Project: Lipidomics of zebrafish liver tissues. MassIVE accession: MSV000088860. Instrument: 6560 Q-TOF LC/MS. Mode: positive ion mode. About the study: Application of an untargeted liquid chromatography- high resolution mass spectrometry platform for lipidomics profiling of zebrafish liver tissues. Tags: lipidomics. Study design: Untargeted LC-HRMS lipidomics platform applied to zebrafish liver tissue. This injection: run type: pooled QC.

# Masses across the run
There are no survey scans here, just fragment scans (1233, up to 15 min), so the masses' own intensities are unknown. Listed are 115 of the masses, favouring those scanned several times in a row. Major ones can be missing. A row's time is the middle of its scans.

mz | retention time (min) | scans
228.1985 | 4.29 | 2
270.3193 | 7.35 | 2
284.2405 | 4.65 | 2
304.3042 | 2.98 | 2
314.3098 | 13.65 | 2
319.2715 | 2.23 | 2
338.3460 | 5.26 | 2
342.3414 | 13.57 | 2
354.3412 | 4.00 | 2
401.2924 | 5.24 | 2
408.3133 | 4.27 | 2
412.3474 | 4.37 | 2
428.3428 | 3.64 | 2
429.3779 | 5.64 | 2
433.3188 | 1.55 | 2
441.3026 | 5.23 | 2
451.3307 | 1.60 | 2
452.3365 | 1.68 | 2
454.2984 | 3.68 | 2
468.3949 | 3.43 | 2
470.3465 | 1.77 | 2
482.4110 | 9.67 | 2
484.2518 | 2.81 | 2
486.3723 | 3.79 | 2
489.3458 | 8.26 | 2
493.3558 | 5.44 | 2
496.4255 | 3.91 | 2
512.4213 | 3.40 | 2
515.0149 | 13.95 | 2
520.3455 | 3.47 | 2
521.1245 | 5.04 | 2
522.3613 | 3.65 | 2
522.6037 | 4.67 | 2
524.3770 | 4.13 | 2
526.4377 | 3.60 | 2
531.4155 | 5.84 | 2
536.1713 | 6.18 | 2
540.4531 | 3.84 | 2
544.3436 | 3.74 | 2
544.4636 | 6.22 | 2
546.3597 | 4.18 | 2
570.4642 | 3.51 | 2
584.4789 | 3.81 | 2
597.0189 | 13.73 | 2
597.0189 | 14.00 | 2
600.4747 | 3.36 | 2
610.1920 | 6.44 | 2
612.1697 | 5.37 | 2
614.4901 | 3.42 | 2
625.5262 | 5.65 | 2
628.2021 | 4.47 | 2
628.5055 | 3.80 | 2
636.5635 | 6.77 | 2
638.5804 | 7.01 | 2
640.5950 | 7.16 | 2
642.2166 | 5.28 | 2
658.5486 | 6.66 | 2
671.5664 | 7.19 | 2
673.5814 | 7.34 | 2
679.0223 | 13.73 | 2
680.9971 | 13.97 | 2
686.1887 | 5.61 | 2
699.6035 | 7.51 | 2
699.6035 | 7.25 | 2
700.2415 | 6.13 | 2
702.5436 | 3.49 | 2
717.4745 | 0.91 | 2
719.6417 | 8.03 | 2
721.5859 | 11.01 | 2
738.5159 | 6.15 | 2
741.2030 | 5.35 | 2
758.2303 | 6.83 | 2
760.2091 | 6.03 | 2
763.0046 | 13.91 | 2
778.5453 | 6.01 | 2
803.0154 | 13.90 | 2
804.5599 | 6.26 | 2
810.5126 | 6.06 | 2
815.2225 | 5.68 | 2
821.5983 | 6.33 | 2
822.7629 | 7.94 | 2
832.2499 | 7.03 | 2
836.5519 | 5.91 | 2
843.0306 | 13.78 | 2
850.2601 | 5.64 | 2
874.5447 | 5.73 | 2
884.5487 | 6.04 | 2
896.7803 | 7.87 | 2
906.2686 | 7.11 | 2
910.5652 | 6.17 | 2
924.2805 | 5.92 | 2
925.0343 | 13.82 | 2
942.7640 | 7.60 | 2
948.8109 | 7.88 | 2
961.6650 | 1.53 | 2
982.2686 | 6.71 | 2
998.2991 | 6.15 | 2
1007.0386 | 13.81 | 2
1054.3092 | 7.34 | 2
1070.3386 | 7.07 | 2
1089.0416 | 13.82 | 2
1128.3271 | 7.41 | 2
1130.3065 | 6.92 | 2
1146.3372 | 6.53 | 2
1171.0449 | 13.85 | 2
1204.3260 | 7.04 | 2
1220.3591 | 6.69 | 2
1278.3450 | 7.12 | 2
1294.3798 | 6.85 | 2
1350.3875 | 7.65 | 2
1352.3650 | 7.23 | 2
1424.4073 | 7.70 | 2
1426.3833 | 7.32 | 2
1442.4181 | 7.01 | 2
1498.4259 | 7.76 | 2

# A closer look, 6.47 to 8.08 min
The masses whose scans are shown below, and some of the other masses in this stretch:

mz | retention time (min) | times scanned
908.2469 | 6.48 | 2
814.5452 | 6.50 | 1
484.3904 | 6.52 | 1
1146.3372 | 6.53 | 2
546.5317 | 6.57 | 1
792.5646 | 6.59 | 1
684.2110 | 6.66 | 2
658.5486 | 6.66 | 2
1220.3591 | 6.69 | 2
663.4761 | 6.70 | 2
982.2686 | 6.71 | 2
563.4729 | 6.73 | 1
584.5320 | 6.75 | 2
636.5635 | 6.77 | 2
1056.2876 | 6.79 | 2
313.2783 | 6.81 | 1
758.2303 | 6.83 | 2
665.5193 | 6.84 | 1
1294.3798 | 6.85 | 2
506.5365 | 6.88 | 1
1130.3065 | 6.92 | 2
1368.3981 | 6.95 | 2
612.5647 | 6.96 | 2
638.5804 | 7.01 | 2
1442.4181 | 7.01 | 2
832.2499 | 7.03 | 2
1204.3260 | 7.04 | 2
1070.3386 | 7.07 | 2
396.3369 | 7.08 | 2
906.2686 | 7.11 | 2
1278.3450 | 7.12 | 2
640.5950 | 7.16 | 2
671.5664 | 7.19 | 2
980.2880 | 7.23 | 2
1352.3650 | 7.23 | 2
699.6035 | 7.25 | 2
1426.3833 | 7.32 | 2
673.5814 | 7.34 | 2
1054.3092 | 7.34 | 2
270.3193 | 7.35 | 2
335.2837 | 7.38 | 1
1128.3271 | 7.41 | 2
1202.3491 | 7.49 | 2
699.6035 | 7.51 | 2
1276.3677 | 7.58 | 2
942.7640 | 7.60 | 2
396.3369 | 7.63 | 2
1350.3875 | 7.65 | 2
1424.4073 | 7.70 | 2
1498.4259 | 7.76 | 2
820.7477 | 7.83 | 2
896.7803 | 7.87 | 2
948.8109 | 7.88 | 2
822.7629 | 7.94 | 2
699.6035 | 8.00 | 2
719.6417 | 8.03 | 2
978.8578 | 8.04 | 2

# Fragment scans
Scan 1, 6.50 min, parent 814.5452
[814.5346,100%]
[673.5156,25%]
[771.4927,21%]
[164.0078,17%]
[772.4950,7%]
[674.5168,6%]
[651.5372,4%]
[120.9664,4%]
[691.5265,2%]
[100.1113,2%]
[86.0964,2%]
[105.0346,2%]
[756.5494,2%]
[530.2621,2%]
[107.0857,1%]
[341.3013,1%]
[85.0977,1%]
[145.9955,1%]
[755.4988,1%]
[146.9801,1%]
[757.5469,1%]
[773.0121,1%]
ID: C45H78NNaO8P+; most likely C45H78NO8P as [M+Na]+. No structure assigned. (p = 0.77). Class: Glycerophospholipids.
Peak assignments: 86.0964 C5H12N+; 100.1113 C6H14N+; 107.0857 C8H11+; 164.0078 C2H8NNaO4P+; 530.2621 C27H42NNaO6P+; 651.5372 C43H71O4+ (C2H7NNaO4P lost); 673.5156 C43H70NaO4+ (C2H8NO4P lost); 771.4927 C43H73NaO8P+ (C2H5N lost); 814.5346 C45H78NNaO8P+ (precursor)

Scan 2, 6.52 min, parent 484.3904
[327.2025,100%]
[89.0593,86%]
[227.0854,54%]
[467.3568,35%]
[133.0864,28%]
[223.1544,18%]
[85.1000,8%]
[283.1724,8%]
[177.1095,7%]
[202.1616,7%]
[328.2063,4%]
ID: Tentatively CCCCCCCCCCOCCOCCOCCOCCOCCOCCOCCO or a related isomer (C24H50O8, [M+NH4]+). (p = 0.51). Class: Organooxygen compounds.
Ranked candidates for C24H50O8 [M+NH4]+: 28% CCCCCCCCCCOCCOCCOCCOCCOCCOCCOCCO; 6% CCCCCC(CCC)COCCOCCOCCOCCOCCOCCOCCO; 3% CC(C)CCCCCCCOCCOCCOCCOCCOCCOCCOCCO; 63% none of these
Peak assignments: 89.0593 C4H9O2+; 133.0864 C6H13O3+; 223.1544 C10H23O5+; 327.2025 C14H31O8+ (C10H23N lost); 467.3568 C24H51O8+ (NH3 lost)

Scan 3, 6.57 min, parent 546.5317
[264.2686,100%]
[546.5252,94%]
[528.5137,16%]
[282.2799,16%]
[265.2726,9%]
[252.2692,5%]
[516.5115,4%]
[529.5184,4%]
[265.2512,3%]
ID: [M+H-H2O]+ of Cer 18:1;O2/18:1, C36H69NO3 (rule-based lipid annotation).
Peak assignments: 252.2692 C17H34N+; 264.2686 C18H34N+; 282.2799 C18H36NO+; 516.5115 C35H66NO+ (CH2O lost); 528.5137 C36H66NO+ (H2O lost); 546.5252 C36H68NO2+ (precursor)

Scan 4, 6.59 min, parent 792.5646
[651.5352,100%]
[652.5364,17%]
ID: Best ion formula, uncertain: C45H79NO8P+. This scan alone may not settle the call. (p = 0.82).
Peak assignments: 651.5352 C43H71O4+ (C2H8NO4P lost)

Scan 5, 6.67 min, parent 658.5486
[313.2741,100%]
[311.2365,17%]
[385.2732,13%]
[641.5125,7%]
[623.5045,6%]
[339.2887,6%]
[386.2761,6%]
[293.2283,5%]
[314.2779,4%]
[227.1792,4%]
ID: Level 3: DG 16:0_22:6 | C41H68O5 | [M+NH4]+. Chain lengths come from the fragments; sn-positions and double-bond positions are open.
Peak assignments: 311.2365 C22H31O+; 313.2741 C19H37O3+; 339.2887 C21H39O3+; 385.2732 C25H37O3+; 623.5045 C41H67O4+ (H2O + NH3 lost); 641.5125 C41H69O5+ (NH3 lost)

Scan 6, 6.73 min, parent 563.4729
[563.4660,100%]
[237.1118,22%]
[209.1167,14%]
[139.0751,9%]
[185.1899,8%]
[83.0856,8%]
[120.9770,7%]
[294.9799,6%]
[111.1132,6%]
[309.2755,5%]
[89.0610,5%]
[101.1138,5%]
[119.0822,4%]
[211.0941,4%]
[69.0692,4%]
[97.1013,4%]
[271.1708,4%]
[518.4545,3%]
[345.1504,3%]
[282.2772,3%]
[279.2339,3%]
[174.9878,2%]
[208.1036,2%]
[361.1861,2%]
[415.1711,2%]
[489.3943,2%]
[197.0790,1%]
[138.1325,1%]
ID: Best ion formula, uncertain: C33H64NaO5+. This ion alone may not settle the call.

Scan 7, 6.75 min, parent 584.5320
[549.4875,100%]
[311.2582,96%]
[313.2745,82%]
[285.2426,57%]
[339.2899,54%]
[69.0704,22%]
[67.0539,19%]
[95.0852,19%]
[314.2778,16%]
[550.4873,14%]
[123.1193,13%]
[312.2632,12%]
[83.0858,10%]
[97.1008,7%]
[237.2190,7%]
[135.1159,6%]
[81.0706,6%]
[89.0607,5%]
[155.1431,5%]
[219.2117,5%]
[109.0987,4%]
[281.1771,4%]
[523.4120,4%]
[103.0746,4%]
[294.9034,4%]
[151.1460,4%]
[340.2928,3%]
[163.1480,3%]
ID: Lipid: DG 32:1 (C35H66O5, [M+NH4]+). Sum composition; the individual chains are not resolved.
Peak assignments: 67.0539 C5H7+; 69.0704 C5H9+; 81.0706 C6H9+; 83.0858 C6H11+; 95.0852 C7H11+; 97.1008 C7H13+; 135.1159 C10H15+; 155.1431 C10H19O+; 219.2117 C16H27+; 285.2426 C17H33O3+; 311.2582 C19H35O3+; 313.2745 C19H37O3+; 339.2899 C21H39O3+; 549.4875 C35H65O4+ (H2O + NH3 lost)

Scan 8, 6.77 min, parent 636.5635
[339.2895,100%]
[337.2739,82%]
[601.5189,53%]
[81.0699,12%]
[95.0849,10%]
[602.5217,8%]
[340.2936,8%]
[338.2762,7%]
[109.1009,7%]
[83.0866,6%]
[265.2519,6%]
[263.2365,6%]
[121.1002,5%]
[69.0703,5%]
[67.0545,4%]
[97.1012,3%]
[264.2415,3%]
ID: diacylglycerol; DG 18:1_18:2; C39H70O5; [M+NH4]+. Chain lengths come from the fragments; sn-positions and double-bond positions are open.
Peak assignments: 69.0703 C5H9+; 81.0699 C6H9+; 95.0849 C7H11+; 109.1009 C8H13+; 121.1002 C9H13+; 263.2365 C18H31O+; 265.2519 C18H33O+; 337.2739 C21H37O3+; 339.2895 C21H39O3+; 601.5189 C39H69O4+ (H2O + NH3 lost)

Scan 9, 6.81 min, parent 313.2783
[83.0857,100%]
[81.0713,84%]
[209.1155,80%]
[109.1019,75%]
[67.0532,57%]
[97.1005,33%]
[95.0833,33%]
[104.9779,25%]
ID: Best ion formula, uncertain: C19H37O3+. This scan alone may not settle the call. (p = 0.77).
Peak assignments: 67.0532 C5H7+; 83.0857 C6H11+; 97.1005 C7H13+; 109.1019 C8H13+

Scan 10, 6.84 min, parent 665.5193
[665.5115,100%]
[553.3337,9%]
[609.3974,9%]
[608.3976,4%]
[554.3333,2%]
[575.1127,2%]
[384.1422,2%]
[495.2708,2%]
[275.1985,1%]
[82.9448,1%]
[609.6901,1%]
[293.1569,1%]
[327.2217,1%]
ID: Best ion formula, uncertain: C41H70NaO5+. This ion alone may not settle the call.

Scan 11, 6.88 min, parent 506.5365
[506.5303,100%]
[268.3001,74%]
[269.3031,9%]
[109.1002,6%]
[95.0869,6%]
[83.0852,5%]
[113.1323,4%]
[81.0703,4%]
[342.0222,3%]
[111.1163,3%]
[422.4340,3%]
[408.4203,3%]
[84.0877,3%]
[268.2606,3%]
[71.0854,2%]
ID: C34H68NO+; most likely C34H67NO as [M+H]+. No structure assigned. (p = 0.94). Class: Fatty Acyls.
Ranked candidates for C34H67NO [M+H]+: 51% N-[(Z)-octadec-9-enyl]hexadecanamide, CCCCCCCCC=CCCCCCCCCNC(=O)CCCCCCCCCCCCCCC; 49% none of these
Peak assignments: 81.0703 C6H9+; 83.0852 C6H11+; 109.1002 C8H13+; 111.1163 C8H15+; 113.1323 C8H17+; 268.3001 C18H38N+; 408.4203 C27H54NO+ (C7H14 lost); 422.4340 C28H56NO+ (C6H12 lost); 506.5303 C34H68NO+ (precursor)

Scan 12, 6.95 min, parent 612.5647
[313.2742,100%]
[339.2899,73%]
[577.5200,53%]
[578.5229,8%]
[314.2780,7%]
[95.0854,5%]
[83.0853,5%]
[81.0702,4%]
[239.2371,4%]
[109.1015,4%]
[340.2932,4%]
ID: C37H74NO5+; most likely C37H70O5 as [M+NH4]+. No structure assigned. (p = 1.00).
Peak assignments: 81.0702 C6H9+; 83.0853 C6H11+; 95.0854 C7H11+; 239.2371 C16H31O+; 313.2742 C19H37O3+; 339.2899 C21H39O3+; 577.5200 C37H69O4+ (H2O + NH3 lost)

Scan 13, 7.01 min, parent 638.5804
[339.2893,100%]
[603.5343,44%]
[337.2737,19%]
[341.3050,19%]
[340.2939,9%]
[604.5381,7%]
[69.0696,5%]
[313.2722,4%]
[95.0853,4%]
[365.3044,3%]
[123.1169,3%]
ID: diacylglycerol; DG 18:1_18:1; C39H72O5; [M+NH4]+. Chain lengths come from the fragments; sn-positions and double-bond positions are open.
Peak assignments: 69.0696 C5H9+; 95.0853 C7H11+; 313.2722 C19H37O3+; 337.2737 C21H37O3+; 339.2893 C21H39O3+; 341.3050 C21H41O3+; 603.5343 C39H71O4+ (H2O + NH3 lost)

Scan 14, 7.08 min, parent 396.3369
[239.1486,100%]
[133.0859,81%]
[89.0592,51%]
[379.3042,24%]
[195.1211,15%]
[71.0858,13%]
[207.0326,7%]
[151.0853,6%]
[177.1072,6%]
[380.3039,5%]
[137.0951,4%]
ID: C20H46NO6+; most likely C20H42O6 as [M+NH4]+. No structure assigned. (p = 0.98). Class: Organooxygen compounds.
Ranked candidates for C20H42O6 [M+NH4]+: 55% 2-[2-[2-[2-(2-decoxyethoxy)ethoxy]ethoxy]ethoxy]ethanol, CCCCCCCCCCOCCOCCOCCOCCOCCO; 6% CCCCC(C)CCCCOCCOCCOCCOCCOCCO; 4% CCCCCC(CCC)COCCOCCOCCOCCOCCO; 35% none of these
Peak assignments: 71.0858 C5H11+; 89.0592 C4H9O2+; 133.0859 C6H13O3+; 239.1486 C10H23O6+ (C10H23N lost); 379.3042 C20H43O6+ (NH3 lost)

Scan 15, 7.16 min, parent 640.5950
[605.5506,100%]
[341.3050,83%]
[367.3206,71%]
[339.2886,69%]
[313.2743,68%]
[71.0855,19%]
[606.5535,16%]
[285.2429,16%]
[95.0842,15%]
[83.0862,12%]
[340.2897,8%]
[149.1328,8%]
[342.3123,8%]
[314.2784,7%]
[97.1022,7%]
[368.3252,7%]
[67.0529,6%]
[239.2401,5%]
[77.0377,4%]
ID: Fragments are those of a diacylglycerol. Mass fits DG 36:1, C39H74O5, as [M+NH4]+.
Peak assignments: 71.0855 C5H11+; 83.0862 C6H11+; 97.1022 C7H13+; 149.1328 C11H17+; 285.2429 C17H33O3+; 313.2743 C19H37O3+; 339.2886 C21H39O3+; 341.3050 C21H41O3+; 367.3206 C23H43O3+; 605.5506 C39H73O4+ (H2O + NH3 lost)

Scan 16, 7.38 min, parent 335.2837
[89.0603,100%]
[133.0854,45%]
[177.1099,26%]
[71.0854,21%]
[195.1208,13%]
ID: C18H39O5+; most likely C18H38O5 as [M+H]+. No structure assigned. This scan alone may not settle the call. (p = 0.71).
Ranked candidates for C18H38O5 [M+H]+: 39% 2-[2-[2-(2-decoxyethoxy)ethoxy]ethoxy]ethanol, CCCCCCCCCCOCCOCCOCCOCCO; 3% 1-[2-[2-[2-(2-pentoxyethoxy)ethoxy]ethoxy]ethoxy]pentane, CCCCCOCCOCCOCCOCCOCCCCC; 58% none of these
Peak assignments: 71.0854 C5H11+

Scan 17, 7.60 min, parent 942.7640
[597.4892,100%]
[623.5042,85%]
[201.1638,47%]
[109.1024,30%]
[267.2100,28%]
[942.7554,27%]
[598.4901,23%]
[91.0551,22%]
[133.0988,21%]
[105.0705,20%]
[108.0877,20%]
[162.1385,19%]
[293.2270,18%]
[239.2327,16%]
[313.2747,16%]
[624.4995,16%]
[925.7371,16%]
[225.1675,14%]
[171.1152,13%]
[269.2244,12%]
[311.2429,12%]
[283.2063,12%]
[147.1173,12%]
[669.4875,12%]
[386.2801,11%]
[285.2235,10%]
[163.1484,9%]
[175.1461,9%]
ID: [M+NH4]+ of TG 58:11, C61H96O6 (rule-based lipid annotation). Sum composition; the individual chains are not resolved.
Peak assignments: 91.0551 C7H7+; 105.0705 C8H9+; 147.1173 C11H15+; 163.1484 C12H19+; 201.1638 C15H21+; 267.2100 C20H27+; 269.2244 C20H29+; 283.2063 C20H27O+; 293.2270 C22H29+; 313.2747 C19H37O3+; 386.2801 C25H38O3+•; 597.4892 C39H65O4+; 623.5042 C41H67O4+; 624.4995 C40H66NO4+; 669.4875 C45H65O4+; 942.7554 C61H100NO6+ (precursor)

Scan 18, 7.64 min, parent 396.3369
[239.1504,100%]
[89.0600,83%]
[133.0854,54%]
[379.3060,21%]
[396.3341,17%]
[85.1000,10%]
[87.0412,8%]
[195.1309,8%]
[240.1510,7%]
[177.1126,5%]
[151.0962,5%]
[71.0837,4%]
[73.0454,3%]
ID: C20H46NO6+; most likely C20H42O6 as [M+NH4]+. No structure assigned. (p = 0.99).
Ranked candidates for C20H42O6 [M+NH4]+: 56% 2-[2-[2-[2-(2-decoxyethoxy)ethoxy]ethoxy]ethoxy]ethanol, CCCCCCCCCCOCCOCCOCCOCCOCCO; 6% CCCCC(C)CCCCOCCOCCOCCOCCOCCO; 4% CCCCCC(CCC)COCCOCCOCCOCCOCCO; 34% none of these
Peak assignments: 85.1000 C6H13+; 89.0600 C4H9O2+; 133.0854 C6H13O3+; 151.0962 C6H15O4+; 177.1126 C8H17O4+; 379.3060 C20H43O6+ (NH3 lost); 396.3341 C20H46NO6+ (precursor)

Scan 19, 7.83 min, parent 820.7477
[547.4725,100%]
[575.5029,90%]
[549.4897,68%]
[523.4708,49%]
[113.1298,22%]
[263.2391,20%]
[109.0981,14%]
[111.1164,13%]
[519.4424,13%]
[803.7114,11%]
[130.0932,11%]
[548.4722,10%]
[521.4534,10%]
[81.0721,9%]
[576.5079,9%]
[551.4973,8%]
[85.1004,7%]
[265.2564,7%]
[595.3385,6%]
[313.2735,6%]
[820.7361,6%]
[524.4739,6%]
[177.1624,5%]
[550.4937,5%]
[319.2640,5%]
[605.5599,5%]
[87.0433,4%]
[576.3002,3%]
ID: [M+NH4]+ of TG 48:2, C51H94O6 (rule-based lipid annotation). Only the total of carbons and double bonds is known.
Peak assignments: 85.1004 C6H13+; 111.1164 C8H15+; 177.1624 C13H21+; 313.2735 C19H37O3+; 319.2640 C21H35O2+; 519.4424 C33H59O4+; 521.4534 C33H61O4+; 523.4708 C33H63O4+; 547.4725 C35H63O4+; 549.4897 C35H65O4+; 575.5029 C37H67O4+; 803.7114 C51H95O6+ (NH3 lost); 820.7361 C51H98NO6+ (precursor)

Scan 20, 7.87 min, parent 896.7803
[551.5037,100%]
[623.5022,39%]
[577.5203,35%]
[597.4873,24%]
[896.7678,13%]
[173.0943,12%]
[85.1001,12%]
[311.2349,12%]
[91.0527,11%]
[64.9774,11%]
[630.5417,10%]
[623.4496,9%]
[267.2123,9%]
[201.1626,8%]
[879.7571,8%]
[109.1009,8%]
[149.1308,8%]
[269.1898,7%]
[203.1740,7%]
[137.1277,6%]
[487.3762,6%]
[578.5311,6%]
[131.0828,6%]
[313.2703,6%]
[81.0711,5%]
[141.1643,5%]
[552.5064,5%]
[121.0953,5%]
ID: [M+NH4]+ of TG 54:6, C57H98O6 (rule-based lipid annotation).
Peak assignments: 85.1001 C6H13+; 109.1009 C8H13+; 141.1643 C10H21+; 201.1626 C15H21+; 269.1898 C19H25O+; 311.2349 C22H31O+; 487.3762 C31H51O4+; 551.5037 C35H67O4+; 577.5203 C37H69O4+; 578.5311 C40H68NO+; 597.4873 C39H65O4+; 623.5022 C41H67O4+; 630.5417 C40H72NO4+; 896.7678 C57H102NO6+ (precursor)

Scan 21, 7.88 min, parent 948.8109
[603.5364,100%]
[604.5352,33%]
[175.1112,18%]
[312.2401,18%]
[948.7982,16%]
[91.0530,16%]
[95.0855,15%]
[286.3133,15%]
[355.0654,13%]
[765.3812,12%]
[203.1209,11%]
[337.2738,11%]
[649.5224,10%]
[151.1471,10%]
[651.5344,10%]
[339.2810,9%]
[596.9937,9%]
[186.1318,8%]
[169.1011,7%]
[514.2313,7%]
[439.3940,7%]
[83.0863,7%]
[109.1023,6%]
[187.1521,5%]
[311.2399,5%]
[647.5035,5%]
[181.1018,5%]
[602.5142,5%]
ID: triacylglycerol; TG 58:8; C61H102O6; [M+NH4]+.
Peak assignments: 83.0863 C6H11+; 91.0530 C7H7+; 95.0855 C7H11+; 151.1471 C11H19+; 169.1011 C13H13+; 175.1112 C12H15O+; 181.1018 C14H13+; 337.2738 C21H37O3+; 439.3940 C31H51O+; 602.5142 C38H68NO4+; 603.5364 C39H71O4+; 647.5035 C43H67O4+; 649.5224 C43H69O4+; 651.5344 C43H71O4+; 948.7982 C61H106NO6+ (precursor)

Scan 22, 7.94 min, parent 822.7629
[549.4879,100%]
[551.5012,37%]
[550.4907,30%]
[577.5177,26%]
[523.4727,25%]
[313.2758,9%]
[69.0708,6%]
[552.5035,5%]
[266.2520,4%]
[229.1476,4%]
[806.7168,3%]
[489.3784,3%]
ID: Level 3: TG 48:1 | C51H96O6 | [M+NH4]+.
Peak assignments: 69.0708 C5H9+; 523.4727 C33H63O4+; 549.4879 C35H65O4+; 551.5012 C35H67O4+; 577.5177 C37H69O4+

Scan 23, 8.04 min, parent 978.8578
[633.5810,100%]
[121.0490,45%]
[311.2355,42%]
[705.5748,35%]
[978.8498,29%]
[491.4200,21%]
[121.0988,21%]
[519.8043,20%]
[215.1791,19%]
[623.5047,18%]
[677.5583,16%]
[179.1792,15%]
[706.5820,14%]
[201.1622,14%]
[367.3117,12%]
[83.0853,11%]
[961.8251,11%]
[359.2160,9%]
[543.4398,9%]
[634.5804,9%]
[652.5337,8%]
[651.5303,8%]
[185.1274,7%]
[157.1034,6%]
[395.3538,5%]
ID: Composition C63H112NO6+; not identified further. This scan alone may not settle the call. (p = 0.96).
Peak assignments: 83.0853 C6H11+; 121.0490 C4H9O4+; 179.1792 C13H23+; 215.1791 C16H23+; 311.2355 C22H31O+; 543.4398 C35H59O4+; 623.5047 C41H67O4+; 633.5810 C41H77O4+; 634.5804 C40H76NO4+; 651.5303 C43H71O4+; 677.5583 C41H75NO6+•; 961.8251 C63H109O6+ (NH3 lost); 978.8498 C63H112NO6+ (precursor)

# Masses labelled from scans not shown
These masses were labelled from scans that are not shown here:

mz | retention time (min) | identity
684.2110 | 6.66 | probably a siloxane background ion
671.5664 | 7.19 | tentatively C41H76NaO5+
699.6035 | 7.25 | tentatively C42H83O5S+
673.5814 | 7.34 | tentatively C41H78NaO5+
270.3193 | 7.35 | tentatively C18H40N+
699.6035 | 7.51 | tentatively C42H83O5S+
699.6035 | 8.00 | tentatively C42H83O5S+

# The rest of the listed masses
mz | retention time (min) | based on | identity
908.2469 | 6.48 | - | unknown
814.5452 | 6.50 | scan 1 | probably C45H78NO8P [M+Na]+
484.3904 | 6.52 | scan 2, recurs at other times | tentatively CCCCCCCCCCOCCOCCOCCOCCOCCOCCOCCO or an isomer, C24H50O8 [M+NH4]+, usually a lab contaminant (perhaps background, or a peak's tail)
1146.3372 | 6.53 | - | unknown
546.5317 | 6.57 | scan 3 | Cer 18:1;O2/18:1, C36H69NO3 [M+H-H2O]+
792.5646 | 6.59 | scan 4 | tentatively C45H79NO8P+
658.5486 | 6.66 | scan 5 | DG 16:0_22:6, C41H68O5 [M+NH4]+
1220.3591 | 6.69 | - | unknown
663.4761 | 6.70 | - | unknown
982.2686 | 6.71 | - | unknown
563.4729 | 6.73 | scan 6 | tentatively C33H64NaO5+
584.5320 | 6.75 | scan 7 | DG 32:1, C35H66O5 [M+NH4]+
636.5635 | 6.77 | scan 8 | DG 18:1_18:2, C39H70O5 [M+NH4]+
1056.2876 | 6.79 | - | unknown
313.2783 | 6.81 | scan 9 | tentatively C19H37O3+
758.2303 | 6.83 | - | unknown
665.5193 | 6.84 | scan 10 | tentatively C41H70NaO5+
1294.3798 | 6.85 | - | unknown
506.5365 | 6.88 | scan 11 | probably C34H67NO [M+H]+
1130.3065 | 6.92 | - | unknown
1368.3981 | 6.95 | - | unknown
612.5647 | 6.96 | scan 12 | probably C37H70O5 [M+NH4]+
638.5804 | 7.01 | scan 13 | DG 18:1_18:1, C39H72O5 [M+NH4]+
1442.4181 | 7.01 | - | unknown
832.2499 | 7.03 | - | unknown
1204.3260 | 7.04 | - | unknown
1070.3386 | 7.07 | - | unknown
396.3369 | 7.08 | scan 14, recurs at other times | probably C20H42O6 [M+NH4]+ (perhaps background, or a peak's tail)
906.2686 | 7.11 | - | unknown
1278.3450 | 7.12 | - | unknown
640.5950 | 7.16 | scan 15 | DG 36:1, C39H74O5 [M+NH4]+
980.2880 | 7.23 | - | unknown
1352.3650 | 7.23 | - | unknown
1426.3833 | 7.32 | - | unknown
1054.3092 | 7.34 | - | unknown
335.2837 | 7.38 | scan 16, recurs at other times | probably C18H38O5 [M+H]+ (perhaps background, or a peak's tail)
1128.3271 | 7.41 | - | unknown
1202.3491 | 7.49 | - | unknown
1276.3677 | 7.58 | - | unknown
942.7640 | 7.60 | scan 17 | TG 58:11, C61H96O6 [M+NH4]+
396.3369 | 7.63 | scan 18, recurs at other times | probably C20H42O6 [M+NH4]+ (perhaps background, or a peak's tail)
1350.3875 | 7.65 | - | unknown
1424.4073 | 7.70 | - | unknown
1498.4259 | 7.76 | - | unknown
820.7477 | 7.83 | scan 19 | TG 48:2, C51H94O6 [M+NH4]+
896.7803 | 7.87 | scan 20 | TG 54:6, C57H98O6 [M+NH4]+
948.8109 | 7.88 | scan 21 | TG 58:8, C61H102O6 [M+NH4]+
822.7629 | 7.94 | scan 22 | TG 48:1, C51H96O6 [M+NH4]+
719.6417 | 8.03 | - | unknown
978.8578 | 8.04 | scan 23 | probably C63H112NO6+